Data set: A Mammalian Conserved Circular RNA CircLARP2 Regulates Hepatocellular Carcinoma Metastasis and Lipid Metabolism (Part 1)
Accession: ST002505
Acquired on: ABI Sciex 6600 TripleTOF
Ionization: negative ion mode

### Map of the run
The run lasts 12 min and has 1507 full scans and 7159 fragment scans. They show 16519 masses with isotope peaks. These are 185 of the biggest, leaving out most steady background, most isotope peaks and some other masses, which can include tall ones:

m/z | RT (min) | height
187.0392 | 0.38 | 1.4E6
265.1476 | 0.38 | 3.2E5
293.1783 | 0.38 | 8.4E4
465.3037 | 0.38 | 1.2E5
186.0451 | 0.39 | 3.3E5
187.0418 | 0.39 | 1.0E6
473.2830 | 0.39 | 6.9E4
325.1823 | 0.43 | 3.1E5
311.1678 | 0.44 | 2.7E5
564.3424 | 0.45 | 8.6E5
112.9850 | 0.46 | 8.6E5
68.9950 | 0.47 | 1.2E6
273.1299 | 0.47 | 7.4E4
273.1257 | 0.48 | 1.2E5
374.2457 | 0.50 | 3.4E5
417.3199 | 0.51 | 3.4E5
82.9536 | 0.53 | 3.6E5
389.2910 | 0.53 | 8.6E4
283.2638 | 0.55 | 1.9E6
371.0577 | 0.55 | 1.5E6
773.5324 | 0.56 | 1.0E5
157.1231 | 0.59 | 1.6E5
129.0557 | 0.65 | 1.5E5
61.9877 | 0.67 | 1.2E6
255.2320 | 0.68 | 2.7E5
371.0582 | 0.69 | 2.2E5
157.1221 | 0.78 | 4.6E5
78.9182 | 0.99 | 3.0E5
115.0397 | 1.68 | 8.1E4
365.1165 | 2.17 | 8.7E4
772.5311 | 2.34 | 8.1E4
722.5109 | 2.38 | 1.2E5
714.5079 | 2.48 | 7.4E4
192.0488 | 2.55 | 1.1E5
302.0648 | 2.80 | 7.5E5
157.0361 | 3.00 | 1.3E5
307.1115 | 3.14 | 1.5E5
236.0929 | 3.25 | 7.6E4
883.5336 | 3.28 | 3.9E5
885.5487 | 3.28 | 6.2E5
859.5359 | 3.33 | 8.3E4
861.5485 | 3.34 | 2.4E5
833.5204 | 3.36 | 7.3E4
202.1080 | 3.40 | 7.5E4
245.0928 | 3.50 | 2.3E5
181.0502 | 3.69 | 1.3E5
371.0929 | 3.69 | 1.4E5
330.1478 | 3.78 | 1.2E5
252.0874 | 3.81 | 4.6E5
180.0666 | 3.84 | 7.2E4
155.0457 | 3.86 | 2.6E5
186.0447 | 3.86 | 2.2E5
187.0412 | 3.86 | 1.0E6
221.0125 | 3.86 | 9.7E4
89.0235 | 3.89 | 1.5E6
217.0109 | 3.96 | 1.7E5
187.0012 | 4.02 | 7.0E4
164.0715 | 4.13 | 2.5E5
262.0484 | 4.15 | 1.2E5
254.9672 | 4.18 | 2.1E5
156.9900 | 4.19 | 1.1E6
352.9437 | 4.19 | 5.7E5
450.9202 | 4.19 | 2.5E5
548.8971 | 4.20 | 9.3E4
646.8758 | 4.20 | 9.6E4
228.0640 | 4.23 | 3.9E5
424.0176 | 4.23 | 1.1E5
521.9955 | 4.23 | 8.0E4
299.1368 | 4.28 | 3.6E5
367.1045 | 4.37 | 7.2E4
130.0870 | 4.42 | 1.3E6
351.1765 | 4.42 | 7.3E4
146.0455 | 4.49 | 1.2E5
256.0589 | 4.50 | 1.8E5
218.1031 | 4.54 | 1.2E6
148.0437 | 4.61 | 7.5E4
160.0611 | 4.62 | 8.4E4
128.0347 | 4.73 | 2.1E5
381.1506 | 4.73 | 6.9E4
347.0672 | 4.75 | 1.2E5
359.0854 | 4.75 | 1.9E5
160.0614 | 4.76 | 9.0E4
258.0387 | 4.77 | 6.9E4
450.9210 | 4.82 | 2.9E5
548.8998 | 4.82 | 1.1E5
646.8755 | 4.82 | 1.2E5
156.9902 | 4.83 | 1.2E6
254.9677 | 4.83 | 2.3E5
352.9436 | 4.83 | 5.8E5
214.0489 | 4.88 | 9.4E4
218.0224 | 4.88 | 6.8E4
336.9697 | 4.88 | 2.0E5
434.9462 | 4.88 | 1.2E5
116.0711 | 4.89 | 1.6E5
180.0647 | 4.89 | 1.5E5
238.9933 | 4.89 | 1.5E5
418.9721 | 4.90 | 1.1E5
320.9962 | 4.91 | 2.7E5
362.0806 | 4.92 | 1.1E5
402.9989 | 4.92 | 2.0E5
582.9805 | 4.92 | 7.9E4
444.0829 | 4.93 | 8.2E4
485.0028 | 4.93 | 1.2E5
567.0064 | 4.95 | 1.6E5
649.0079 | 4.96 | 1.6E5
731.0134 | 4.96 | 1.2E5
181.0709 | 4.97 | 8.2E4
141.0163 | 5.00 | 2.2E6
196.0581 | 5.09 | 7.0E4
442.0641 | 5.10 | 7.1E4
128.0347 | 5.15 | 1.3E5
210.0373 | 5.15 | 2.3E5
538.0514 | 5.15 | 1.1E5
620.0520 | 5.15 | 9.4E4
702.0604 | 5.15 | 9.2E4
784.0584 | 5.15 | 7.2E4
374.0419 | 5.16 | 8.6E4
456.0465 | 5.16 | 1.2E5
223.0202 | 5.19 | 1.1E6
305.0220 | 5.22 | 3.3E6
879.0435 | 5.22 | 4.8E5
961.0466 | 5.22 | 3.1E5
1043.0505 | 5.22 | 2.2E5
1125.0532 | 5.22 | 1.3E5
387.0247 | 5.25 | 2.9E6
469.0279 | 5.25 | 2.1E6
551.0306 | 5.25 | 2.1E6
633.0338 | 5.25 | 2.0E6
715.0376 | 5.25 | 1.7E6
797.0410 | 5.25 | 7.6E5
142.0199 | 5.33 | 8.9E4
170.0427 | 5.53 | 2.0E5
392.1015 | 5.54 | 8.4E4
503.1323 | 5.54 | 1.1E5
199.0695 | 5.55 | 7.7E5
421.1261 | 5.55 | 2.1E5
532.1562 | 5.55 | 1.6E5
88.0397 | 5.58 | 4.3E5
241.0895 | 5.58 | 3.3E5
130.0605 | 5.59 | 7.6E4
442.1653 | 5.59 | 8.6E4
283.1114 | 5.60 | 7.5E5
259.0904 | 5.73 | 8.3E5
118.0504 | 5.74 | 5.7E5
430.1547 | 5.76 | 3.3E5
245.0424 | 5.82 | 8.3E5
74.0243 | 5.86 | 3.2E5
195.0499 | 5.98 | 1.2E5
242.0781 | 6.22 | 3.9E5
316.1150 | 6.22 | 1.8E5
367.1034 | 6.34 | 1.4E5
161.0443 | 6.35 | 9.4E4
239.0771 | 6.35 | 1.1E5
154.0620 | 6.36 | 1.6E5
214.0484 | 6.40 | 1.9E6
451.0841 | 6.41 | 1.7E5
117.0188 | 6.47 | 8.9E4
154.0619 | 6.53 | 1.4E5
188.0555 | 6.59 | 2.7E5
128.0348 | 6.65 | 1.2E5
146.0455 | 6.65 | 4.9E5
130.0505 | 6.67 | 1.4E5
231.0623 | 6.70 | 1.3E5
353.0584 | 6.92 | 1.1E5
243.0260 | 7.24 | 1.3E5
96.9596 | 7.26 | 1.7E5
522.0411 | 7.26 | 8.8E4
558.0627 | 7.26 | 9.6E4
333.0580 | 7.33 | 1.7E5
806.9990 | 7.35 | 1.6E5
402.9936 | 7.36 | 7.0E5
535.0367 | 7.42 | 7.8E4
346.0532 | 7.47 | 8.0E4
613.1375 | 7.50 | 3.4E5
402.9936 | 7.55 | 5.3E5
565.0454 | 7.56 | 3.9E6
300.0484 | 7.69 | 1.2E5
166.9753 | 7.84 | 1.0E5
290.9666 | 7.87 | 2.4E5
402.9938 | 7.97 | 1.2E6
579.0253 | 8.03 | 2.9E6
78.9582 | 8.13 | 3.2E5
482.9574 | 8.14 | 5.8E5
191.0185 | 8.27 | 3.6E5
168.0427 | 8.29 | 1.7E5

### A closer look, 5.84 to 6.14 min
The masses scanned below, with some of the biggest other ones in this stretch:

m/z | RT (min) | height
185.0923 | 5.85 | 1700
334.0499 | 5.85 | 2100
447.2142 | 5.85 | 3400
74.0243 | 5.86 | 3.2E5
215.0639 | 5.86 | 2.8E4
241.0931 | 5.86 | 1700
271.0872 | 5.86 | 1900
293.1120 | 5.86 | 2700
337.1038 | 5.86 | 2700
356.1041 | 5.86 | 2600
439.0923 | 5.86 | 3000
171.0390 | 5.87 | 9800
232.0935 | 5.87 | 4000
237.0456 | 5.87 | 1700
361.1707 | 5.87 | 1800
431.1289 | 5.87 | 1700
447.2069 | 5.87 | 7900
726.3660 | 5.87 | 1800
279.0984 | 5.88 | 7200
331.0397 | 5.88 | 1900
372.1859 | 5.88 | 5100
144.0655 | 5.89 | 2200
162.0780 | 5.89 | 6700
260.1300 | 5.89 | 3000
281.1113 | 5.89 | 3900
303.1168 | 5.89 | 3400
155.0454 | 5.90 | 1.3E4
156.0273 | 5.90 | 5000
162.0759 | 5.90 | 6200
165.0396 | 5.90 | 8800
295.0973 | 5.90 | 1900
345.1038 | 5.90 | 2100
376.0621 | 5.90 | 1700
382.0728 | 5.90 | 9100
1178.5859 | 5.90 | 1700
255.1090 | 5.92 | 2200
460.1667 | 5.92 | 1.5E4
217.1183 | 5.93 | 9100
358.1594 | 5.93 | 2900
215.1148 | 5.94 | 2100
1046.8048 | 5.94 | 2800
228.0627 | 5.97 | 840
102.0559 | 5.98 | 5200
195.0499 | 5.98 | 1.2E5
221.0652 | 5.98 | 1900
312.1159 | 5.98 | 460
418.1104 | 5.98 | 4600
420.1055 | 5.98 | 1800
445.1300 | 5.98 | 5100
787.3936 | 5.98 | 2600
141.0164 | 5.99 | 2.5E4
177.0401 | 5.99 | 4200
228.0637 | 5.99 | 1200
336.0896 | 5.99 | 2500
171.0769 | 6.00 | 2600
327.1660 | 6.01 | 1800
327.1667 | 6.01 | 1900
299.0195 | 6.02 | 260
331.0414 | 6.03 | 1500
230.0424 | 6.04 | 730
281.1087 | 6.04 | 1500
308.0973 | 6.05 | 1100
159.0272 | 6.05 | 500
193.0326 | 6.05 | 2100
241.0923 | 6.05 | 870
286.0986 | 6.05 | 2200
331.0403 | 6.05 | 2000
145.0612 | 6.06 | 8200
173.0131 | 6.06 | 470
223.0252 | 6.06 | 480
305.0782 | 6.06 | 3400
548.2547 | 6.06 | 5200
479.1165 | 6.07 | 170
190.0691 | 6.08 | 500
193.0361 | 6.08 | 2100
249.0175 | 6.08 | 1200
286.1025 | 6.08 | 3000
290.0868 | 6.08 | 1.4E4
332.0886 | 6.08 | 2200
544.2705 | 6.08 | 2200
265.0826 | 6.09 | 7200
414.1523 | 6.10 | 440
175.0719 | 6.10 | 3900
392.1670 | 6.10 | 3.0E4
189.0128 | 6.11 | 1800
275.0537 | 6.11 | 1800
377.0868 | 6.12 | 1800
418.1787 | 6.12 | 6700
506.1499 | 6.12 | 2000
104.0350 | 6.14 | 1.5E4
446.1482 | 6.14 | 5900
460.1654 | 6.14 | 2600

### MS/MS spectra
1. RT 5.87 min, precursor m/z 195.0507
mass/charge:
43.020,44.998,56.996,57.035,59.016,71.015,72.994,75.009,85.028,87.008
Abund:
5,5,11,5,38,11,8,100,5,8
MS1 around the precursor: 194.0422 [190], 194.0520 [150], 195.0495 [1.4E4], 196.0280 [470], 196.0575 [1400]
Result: Level 3: C6H12O7 | [M-H]- | Gluconic acid or isomer | O=C(O)C(O)C(O)C(O)C(O)CO.
Peaks:
87.008 C3H3O3-
85.028 C4H5O2-
75.009 C2H3O3-
72.994 C2HO3-
71.015 C3H3O2-
57.035 C3H5O-
44.998 CHO2-
43.020 C2H3O-

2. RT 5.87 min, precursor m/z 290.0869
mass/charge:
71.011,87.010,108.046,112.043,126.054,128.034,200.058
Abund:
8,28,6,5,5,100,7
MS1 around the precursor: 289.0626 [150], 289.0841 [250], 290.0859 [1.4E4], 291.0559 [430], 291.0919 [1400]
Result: Ion C11H16NO8-, likely [M-H]- of C11H17NO8; structure open.
Peaks:
128.034 C5H6NO3-
126.054 C6H8NO2-
108.046 C6H6NO-

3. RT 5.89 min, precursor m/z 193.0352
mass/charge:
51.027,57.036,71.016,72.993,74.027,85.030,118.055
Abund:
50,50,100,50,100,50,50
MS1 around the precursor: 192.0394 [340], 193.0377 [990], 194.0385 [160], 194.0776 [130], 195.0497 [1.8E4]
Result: Ion formula C6H9O7-; adduct and structure open. Some main peaks are unassigned, so the spectrum may be mixed.

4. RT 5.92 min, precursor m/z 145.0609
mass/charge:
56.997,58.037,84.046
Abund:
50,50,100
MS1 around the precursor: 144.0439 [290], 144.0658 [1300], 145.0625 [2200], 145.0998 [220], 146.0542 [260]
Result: Tentative composition C5H9N2O3-.
Peaks:
84.046 C4H6NO-
56.997 C2HO2-
Candidates for C5H10N2O3 [M-H]-, with the chance of each:
0.11 Glutamine, NC(=O)CCC(N)C(=O)O
0.89 not listed

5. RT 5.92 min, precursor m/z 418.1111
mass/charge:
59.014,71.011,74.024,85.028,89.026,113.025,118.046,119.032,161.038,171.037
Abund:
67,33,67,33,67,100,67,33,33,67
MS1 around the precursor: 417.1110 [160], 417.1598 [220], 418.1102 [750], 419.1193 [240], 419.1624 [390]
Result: Ion C14H25ClNO11-, likely [M+Cl]- of C14H25NO11; structure open.
Peaks:
85.028 C4H5O2-
74.024 C2H4NO2-
59.014 C2H3O2-
Candidates for C14H25NO11 [M+Cl]-, with the chance of each:
0.29 Glycan Lacto-N-biose, CC(=O)NC1C(O)OC(CO)C(O)C1OC1OC(CO)C(O)C(O)C1O
0.09 beta-GalNAc-(1->4)-Gal, CC(=O)NC1C(OC2C(CO)OC(O)C(O)C2O)OC(CO)C(O)C1O
0.07 Gal.beta.1-4GlcNAc, CC(=O)NC1C(O)OC(CO)C(OC2OC(CO)C(O)C(O)C2O)C1O
0.06 beta-Galp-(1->6)-GlcNAcp, CC(=O)NC1C(O)OC(COC2OC(CO)C(O)C(O)C2O)C(O)C1O
0.05 GlcNAcbeta1-3Galbeta, CC(=O)NC1C(OC2C(O)C(O)OC(CO)C2O)OC(CO)C(O)C1O
0.44 not listed

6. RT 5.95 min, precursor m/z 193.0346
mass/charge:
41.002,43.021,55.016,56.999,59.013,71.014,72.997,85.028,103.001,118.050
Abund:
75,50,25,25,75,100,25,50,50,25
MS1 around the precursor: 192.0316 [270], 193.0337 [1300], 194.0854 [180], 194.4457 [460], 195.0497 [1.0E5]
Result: Ion formula C6H9O7-; adduct and structure open.
Peaks:
85.028 C4H5O2-
71.014 C3H3O2-
59.013 C2H3O2-
56.999 C2HO2-
41.002 C2HO-

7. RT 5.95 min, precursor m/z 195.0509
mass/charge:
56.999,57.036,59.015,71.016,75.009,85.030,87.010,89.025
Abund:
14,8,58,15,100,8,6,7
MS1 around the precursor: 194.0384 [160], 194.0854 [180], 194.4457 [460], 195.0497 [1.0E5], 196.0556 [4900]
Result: C6H12O7, [M-H]-: Gluconic acid or an isomer (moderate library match). O=C(O)C(O)C(O)C(O)C(O)CO.
Peaks:
89.025 C3H5O3-
85.030 C4H5O2-
75.009 C2H3O3-
59.015 C2H3O2-
57.036 C3H5O-

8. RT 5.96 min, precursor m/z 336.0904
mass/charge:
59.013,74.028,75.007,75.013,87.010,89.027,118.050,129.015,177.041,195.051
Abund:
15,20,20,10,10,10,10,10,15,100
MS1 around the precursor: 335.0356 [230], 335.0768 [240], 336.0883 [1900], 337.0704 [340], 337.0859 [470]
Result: Comes out with scan 2, and the two masses fit one molecule, C11H17NO8, as [M-H]- there and [M+HCOO]- here. So this ion is probably C12H18NO10-.
Peaks:
195.051 C6H11O7-
177.041 C6H9O6-
118.050 C4H8NO3-
59.013 C2H3O2-

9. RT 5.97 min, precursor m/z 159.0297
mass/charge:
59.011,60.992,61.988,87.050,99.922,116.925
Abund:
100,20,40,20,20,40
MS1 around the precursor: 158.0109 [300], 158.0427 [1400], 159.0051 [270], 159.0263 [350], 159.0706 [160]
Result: Tentative composition C6H7O5-. A better scan would help confirm this. Some main peaks are unassigned, so the spectrum may be mixed.

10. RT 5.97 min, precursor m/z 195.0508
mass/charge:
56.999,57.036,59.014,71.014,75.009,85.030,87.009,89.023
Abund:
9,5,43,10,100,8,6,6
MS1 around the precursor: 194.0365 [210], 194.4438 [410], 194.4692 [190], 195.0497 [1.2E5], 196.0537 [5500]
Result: Tentative: Gluconic acid (C6H12O7, [M-H]-), O=C(O)C(O)C(O)C(O)C(O)CO, or a close isomer.
Peaks:
89.023 C3H5O3-
87.009 C3H3O3-
85.030 C4H5O2-
75.009 C2H3O3-
71.014 C3H3O2-
59.014 C2H3O2-
57.036 C3H5O-

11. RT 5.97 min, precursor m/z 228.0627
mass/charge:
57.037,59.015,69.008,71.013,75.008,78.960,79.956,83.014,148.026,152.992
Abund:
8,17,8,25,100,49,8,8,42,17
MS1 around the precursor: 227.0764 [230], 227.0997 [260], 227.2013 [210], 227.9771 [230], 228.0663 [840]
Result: Low-mass fragments fit 83.014 C4H3O2-, 75.008 C2H3O3-, 71.013 C3H3O2-, 69.008 C2HN2O-, 59.015 C2H3O2-. Candidate ion formulas, none certain: C6H15NO6P-, score 0.13. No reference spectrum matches.

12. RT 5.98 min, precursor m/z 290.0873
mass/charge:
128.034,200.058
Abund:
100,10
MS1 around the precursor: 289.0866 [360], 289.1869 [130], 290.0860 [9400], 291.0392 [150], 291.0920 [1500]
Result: Ion C11H16NO8-, likely [M-H]- of C11H17NO8; structure open. Likely class: Carboxylic acids and derivatives.
Peaks:
128.034 C5H6NO3-

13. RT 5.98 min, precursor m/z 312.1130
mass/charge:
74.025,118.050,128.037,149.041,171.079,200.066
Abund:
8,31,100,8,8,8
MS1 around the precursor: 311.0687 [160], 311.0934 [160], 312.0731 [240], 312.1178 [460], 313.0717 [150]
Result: Low-mass fragments fit 118.050 C4H8NO3-, 74.025 C2H4NO2-. No confident formula. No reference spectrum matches.

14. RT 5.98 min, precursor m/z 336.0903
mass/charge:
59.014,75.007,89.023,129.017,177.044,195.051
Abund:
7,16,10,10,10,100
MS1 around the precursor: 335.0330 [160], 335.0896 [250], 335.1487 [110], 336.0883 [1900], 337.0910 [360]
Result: Elutes with scan 2, and together they fit one molecule, C11H17NO8, as [M-H]- there and [M+HCOO]- here. That would make the ion C12H18NO10-.
Peaks:
195.051 C6H11O7-
89.023 C3H5O3-
59.014 C2H3O2-

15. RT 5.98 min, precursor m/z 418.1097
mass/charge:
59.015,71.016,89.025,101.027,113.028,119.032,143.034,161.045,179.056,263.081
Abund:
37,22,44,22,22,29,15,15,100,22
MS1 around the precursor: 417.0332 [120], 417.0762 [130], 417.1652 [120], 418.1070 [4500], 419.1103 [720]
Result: Neutral formula C14H25NO11 ([M+Cl]-); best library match Gal.beta.1-4GlcNAc, SMILES CC(=O)NC1C(O)OC(CO)C(OC2OC(CO)C(O)C(O)C2O)C1O. Isomers are not excluded.
Peaks:
179.056 C6H11O6-
161.045 C6H9O5-
143.034 C6H7O4-
89.025 C3H5O3-
59.015 C2H3O2-

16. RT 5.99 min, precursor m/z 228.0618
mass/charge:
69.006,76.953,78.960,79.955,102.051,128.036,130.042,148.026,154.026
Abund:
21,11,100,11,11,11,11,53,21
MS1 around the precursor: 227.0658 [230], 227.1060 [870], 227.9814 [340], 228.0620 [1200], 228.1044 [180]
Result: Candidate ion formulas, none certain: C6H15NO6P-, score 0.19. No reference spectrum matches.

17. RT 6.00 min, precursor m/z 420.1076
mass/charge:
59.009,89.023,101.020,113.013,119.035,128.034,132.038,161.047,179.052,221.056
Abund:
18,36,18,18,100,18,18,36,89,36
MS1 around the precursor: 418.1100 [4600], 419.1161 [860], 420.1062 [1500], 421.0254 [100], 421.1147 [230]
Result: Tentative composition C14H25ClNO11-. The selected precursor is its M+2 isotope peak.

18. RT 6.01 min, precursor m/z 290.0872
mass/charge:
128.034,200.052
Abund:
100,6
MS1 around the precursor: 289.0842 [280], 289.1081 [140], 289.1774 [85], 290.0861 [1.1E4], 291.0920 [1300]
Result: Ion C11H16NO8-, likely [M-H]- of C11H17NO8; structure open.
Peaks:
128.034 C5H6NO3-

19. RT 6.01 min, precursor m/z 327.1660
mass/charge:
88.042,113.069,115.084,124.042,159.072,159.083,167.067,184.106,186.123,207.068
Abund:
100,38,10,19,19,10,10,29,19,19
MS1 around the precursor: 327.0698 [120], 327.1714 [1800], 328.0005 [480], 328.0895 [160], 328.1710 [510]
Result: Tentative composition C14H23N4O5-. A better scan would help confirm this.

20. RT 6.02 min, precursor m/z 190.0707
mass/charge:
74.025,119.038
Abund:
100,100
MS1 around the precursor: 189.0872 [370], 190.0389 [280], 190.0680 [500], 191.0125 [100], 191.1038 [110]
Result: Tentative composition C7H12NO5-. A better scan would help confirm this. The spectrum may be mixed.
Peaks:
74.025 C2H4NO2-

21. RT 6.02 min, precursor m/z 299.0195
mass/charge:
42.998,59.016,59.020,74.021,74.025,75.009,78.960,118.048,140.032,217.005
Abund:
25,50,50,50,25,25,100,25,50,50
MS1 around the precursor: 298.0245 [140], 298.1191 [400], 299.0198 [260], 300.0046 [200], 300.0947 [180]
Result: Low-mass fragments fit 75.009 C2H3O3-, 74.025 C2H4NO2-. Commonly read as 74.025 (glycinate), though other structures fit. No confident formula. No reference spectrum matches. The spectrum may be mixed.

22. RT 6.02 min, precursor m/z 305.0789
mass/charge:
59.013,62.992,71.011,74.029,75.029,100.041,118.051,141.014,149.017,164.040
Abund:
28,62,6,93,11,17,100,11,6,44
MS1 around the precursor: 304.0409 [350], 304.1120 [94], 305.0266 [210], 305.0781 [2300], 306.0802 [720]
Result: Low-mass fragments fit 100.041 C4H6NO2-, 59.013 C2H3O2-. No confident formula. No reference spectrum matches.

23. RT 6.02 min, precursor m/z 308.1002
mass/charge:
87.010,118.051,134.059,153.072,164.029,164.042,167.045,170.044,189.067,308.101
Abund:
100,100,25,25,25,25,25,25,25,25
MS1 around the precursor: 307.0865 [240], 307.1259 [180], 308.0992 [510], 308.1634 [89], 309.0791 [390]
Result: Ion C11H18NO9-, likely [M-H]- of C11H19NO9; structure open. A better scan would help confirm this.
Peaks:
308.101 C11H18NO9- precursor
170.044 C7H8NO4-
134.059 C8H8NO-
118.051 C4H8NO3-
Candidates for C11H19NO9 [M-H]-, with the chance of each:
0.31 N-acetylneuraminate, CC(=O)NC1C(O)CC(O)(C(=O)O)OC1C(O)C(O)CO
0.06 Aceneuramic acid, CC(=O)NC(C(O)CC(=O)C(=O)O)C(O)C(O)C(O)CO
0.03 CC(=O)NC(C(O)C(O)CO)C1OC(O)(C(=O)O)CC1O
0.60 not listed

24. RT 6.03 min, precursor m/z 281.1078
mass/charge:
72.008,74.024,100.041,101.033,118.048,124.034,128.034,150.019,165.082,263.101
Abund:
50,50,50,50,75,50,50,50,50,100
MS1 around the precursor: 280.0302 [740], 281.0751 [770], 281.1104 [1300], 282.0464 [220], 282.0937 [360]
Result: Low-mass fragments fit 100.041 C4H6NO2-, 74.024 C2H4NO2-, 72.008 C2H2NO2-. Commonly read as 74.024 (glycinate), though other structures fit. No confident formula. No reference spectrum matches.

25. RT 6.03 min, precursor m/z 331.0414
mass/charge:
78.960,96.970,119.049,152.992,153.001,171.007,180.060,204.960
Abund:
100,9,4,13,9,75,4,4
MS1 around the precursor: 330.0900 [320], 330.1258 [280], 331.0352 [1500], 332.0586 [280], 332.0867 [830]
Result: Tentative composition C9H16O11P-. A better scan would help confirm this.
Peaks:
171.007 C3H8O6P-
119.049 C8H7O-
96.970 H2O4P-
78.960 O3P-

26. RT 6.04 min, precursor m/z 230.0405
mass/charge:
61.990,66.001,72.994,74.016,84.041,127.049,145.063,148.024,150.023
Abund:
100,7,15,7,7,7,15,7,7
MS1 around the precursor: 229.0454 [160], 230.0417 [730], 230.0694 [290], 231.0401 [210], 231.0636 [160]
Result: Low-mass fragments fit 72.994 C2HO3-. Candidate ion formulas, none certain: C7H8N3O6-, score 0.25. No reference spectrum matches.

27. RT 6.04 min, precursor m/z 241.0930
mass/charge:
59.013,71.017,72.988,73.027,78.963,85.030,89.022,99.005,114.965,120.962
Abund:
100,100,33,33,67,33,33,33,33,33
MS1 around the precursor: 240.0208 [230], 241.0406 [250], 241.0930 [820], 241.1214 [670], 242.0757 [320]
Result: Tentative composition C8H17O8-. A better scan would help confirm this. Some main peaks are unassigned, so the spectrum may be mixed. The spectrum may be mixed.

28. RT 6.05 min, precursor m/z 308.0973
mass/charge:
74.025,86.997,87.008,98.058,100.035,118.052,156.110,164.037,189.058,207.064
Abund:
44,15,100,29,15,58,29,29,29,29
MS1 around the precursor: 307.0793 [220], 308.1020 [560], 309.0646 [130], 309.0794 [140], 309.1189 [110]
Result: Ion C11H18NO9-, likely [M-H]- of C11H19NO9; structure open.
Peaks:
118.052 C4H8NO3-
87.008 C3H3O3-
74.025 C2H4NO2-
Candidates for C11H19NO9 [M-H]-, with the chance of each:
0.39 N-acetylneuraminate, CC(=O)NC1C(O)CC(O)(C(=O)O)OC1C(O)C(O)CO
0.07 Aceneuramic acid, CC(=O)NC(C(O)CC(=O)C(=O)O)C(O)C(O)C(O)CO
0.03 CC(=O)NC(C(O)C(O)CO)C1OC(O)(C(=O)O)CC1O
0.51 not listed

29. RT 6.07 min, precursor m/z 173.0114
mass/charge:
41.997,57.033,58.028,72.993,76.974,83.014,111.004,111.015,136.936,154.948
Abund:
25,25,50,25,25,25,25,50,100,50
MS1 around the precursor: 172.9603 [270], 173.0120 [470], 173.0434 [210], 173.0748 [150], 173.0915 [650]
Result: Low-mass fragments fit 83.014 C4H3O2-. No confident formula. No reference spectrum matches. The spectrum may be mixed.

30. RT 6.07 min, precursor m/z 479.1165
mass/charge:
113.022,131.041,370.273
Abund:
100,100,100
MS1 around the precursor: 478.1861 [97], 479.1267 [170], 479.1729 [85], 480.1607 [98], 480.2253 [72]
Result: Tentative composition C16H28ClO14-. Another ion of the same compound would help confirm this. Some main peaks are unassigned, so the spectrum may be mixed.

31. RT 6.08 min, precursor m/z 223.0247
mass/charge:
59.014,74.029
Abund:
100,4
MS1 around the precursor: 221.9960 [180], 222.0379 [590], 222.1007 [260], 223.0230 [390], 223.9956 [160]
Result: Tentative composition C10H7O6-.
Peaks:
59.014 C2H3O2-
Candidates for C10H8O6 [M-H]-, with the chance of each:
0.08 3-acetyloxyphthalic acid, CC(=O)Oc1cccc(C(=O)O)c1C(=O)O
0.04 5-acetyloxybenzene-1,3-dicarboxylic acid, CC(=O)Oc1cc(C(=O)O)cc(C(=O)O)c1
0.88 not listed

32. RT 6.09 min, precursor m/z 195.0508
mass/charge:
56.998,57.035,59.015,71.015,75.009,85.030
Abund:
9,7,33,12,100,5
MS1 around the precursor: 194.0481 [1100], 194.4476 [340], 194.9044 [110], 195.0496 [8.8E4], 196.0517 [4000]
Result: C6H12O7, [M-H]-: Gluconic acid or an isomer (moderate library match). O=C(O)C(O)C(O)C(O)C(O)CO.
Peaks:
85.030 C4H5O2-
75.009 C2H3O3-
71.015 C3H3O2-
59.015 C2H3O2-
57.035 C3H5O-

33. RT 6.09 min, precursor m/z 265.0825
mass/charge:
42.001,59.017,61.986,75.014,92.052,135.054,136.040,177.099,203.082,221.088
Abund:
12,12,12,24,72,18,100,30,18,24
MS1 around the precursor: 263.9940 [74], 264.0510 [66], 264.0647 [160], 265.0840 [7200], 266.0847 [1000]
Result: Ion formula C12H13N2O5-; adduct and structure open.
Peaks:
203.082 C11H11N2O2-
136.040 C7H6NO2-
92.052 C6H6N-

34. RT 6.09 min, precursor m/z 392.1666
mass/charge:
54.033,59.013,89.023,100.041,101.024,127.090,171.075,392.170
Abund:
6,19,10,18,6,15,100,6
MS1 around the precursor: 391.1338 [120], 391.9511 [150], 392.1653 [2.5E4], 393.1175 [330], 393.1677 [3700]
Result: Ion C15H26N3O9-, likely [M-H]- of C15H27N3O9; structure open.
Peaks:
392.170 C15H26N3O9- precursor
171.075 C7H11N2O3-
101.024 C4H5O3-
100.041 C4H6NO2-
89.023 C3H5O3-
Candidates for C15H27N3O9 [M-H]-, with the chance of each:
0.09 CC(=O)NC1C(OC(C)C(N)C(=O)NC(C)C(=O)O)OC(CO)C(O)C1O (in silico)
0.05 CC(=O)NC1C(OC(C)C(NC(=O)C(C)N)C(=O)O)OC(CO)C(O)C1O (in silico)
0.86 not listed

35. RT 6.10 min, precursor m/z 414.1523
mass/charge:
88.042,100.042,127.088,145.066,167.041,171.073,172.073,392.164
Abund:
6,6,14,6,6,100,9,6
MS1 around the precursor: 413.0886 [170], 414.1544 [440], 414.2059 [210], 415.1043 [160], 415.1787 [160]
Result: Ion C15H25N3NaO9-, likely [M+Na-2H]- of C15H27N3O9; structure open. Another ion of the same compound would help confirm this. The spectrum may be mixed.
Peaks:
171.073 C5H12N2NaO3-
145.066 C10H9O-
127.088 C6H11N2O-

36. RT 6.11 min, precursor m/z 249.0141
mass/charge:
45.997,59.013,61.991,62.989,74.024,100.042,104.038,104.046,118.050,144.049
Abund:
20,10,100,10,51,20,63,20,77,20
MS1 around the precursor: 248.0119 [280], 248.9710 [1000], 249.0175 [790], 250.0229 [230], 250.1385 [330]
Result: Low-mass fragments fit 74.024 C2H4NO2-, 59.013 C2H3O2-. Commonly read as 74.024 (glycinate), though other structures fit. No confident formula. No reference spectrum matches.

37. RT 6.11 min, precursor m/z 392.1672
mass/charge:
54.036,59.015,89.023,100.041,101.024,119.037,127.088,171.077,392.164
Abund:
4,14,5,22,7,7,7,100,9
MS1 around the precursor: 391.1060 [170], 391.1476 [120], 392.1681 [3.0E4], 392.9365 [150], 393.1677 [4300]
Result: Ion C15H26N3O9-, likely [M-H]- of C15H27N3O9; structure open.
Peaks:
392.164 C15H26N3O9- precursor
171.077 C7H11N2O3-
127.088 C6H11N2O-
101.024 C4H5O3-
100.041 C4H6NO2-
89.023 C3H5O3-
59.015 C2H3O2-
54.036 C3H4N-
Candidates for C15H27N3O9 [M-H]-, with the chance of each:
0.09 CC(=O)NC1C(OC(C)C(N)C(=O)NC(C)C(=O)O)OC(CO)C(O)C1O (in silico)
0.05 CC(=O)NC1C(OC(C)C(NC(=O)C(C)N)C(=O)O)OC(CO)C(O)C1O (in silico)
0.86 not listed

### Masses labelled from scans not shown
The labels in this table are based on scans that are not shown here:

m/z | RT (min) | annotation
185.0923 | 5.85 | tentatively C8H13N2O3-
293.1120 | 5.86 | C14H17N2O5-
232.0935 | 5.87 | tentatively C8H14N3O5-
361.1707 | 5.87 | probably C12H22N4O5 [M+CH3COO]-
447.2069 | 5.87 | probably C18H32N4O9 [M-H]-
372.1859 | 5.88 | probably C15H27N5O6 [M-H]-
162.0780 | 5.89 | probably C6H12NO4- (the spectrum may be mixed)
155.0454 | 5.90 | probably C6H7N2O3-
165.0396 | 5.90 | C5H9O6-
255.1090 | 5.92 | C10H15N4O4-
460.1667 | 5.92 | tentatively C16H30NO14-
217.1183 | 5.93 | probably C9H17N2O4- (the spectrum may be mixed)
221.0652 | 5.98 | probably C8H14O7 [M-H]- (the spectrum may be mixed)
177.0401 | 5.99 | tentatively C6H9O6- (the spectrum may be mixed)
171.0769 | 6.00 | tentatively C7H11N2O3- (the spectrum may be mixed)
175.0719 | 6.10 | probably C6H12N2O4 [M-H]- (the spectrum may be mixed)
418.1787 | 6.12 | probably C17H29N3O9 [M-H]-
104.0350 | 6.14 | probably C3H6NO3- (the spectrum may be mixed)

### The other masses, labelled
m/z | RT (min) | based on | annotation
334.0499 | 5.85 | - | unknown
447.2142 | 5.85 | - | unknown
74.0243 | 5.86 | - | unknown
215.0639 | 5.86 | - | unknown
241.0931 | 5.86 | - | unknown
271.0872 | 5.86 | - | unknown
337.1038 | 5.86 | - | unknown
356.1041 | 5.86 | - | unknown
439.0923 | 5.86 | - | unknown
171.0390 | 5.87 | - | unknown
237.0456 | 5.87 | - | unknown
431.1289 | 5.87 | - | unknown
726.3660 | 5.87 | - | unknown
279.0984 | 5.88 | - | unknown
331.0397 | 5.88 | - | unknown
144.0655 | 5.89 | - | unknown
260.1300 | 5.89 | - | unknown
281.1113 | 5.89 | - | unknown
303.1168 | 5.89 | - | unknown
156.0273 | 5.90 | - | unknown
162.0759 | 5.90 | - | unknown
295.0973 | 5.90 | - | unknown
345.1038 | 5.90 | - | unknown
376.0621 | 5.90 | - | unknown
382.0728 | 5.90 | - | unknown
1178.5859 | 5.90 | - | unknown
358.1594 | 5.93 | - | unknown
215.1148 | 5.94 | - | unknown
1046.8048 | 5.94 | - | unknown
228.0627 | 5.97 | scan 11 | unknown
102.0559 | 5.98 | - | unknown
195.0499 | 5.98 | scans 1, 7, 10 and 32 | tentatively Gluconic acid or an isomer, C6H12O7 [M-H]-
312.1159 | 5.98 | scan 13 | unknown
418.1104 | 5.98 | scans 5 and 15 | putatively Gal.beta.1-4GlcNAc or an isomer, C14H25NO11 [M+Cl]-
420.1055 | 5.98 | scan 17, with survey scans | probably an isotope peak of 418.1104
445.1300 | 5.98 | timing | probably [M+NO3]- of the molecule that gives 418.1104 (putatively Gal.beta.1-4GlcNAc or an isomer)
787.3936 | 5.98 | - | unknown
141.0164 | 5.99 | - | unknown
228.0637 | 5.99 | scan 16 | unknown
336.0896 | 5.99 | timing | probably [M+HCOO]- of the molecule that gives 290.0868 (C11H17NO8)
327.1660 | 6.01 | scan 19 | tentatively C14H23N4O5-
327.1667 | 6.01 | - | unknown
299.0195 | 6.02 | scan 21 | unknown
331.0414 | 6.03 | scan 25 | tentatively C9H16O11P-
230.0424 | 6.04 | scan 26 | unknown
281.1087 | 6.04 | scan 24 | unknown
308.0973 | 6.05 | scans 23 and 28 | probably C11H19NO9 [M-H]-
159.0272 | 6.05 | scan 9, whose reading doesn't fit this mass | unknown
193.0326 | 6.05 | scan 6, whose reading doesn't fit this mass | unknown
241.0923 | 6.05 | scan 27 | tentatively C8H17O8- (the spectrum may be mixed)
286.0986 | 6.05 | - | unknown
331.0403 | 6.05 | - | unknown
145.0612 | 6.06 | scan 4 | tentatively C5H9N2O3-
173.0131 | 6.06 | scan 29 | unknown
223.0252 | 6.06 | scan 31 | tentatively C10H7O6-
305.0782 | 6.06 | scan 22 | unknown
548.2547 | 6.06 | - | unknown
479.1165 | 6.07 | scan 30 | tentatively C16H28ClO14- (the spectrum may be mixed)
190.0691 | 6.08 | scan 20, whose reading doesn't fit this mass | unknown
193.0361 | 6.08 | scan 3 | probably C6H9O7- (the spectrum may be mixed)
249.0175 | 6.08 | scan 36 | unknown
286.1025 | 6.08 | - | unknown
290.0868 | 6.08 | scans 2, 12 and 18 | probably C11H17NO8 [M-H]-
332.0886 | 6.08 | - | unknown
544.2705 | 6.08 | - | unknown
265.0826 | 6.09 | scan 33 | C12H13N2O5-
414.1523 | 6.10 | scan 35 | probably C15H27N3O9 [M+Na-2H]- (the spectrum may be mixed)
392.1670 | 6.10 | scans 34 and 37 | probably C15H27N3O9 [M-H]-
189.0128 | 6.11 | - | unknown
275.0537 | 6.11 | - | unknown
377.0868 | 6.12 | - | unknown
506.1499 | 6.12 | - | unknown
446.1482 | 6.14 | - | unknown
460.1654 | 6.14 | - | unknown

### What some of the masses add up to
- At 5.98 min, 2 masses probably come from one molecule, putatively Gal.beta.1-4GlcNAc or an isomer (C14H25NO11): 418.1104 [M+Cl]- and 445.1300 [M+NO3]-.
- At 6.08 min, 2 masses probably come from one molecule, C11H17NO8: 290.0868 [M-H]- and 336.0896 [M+HCOO]-.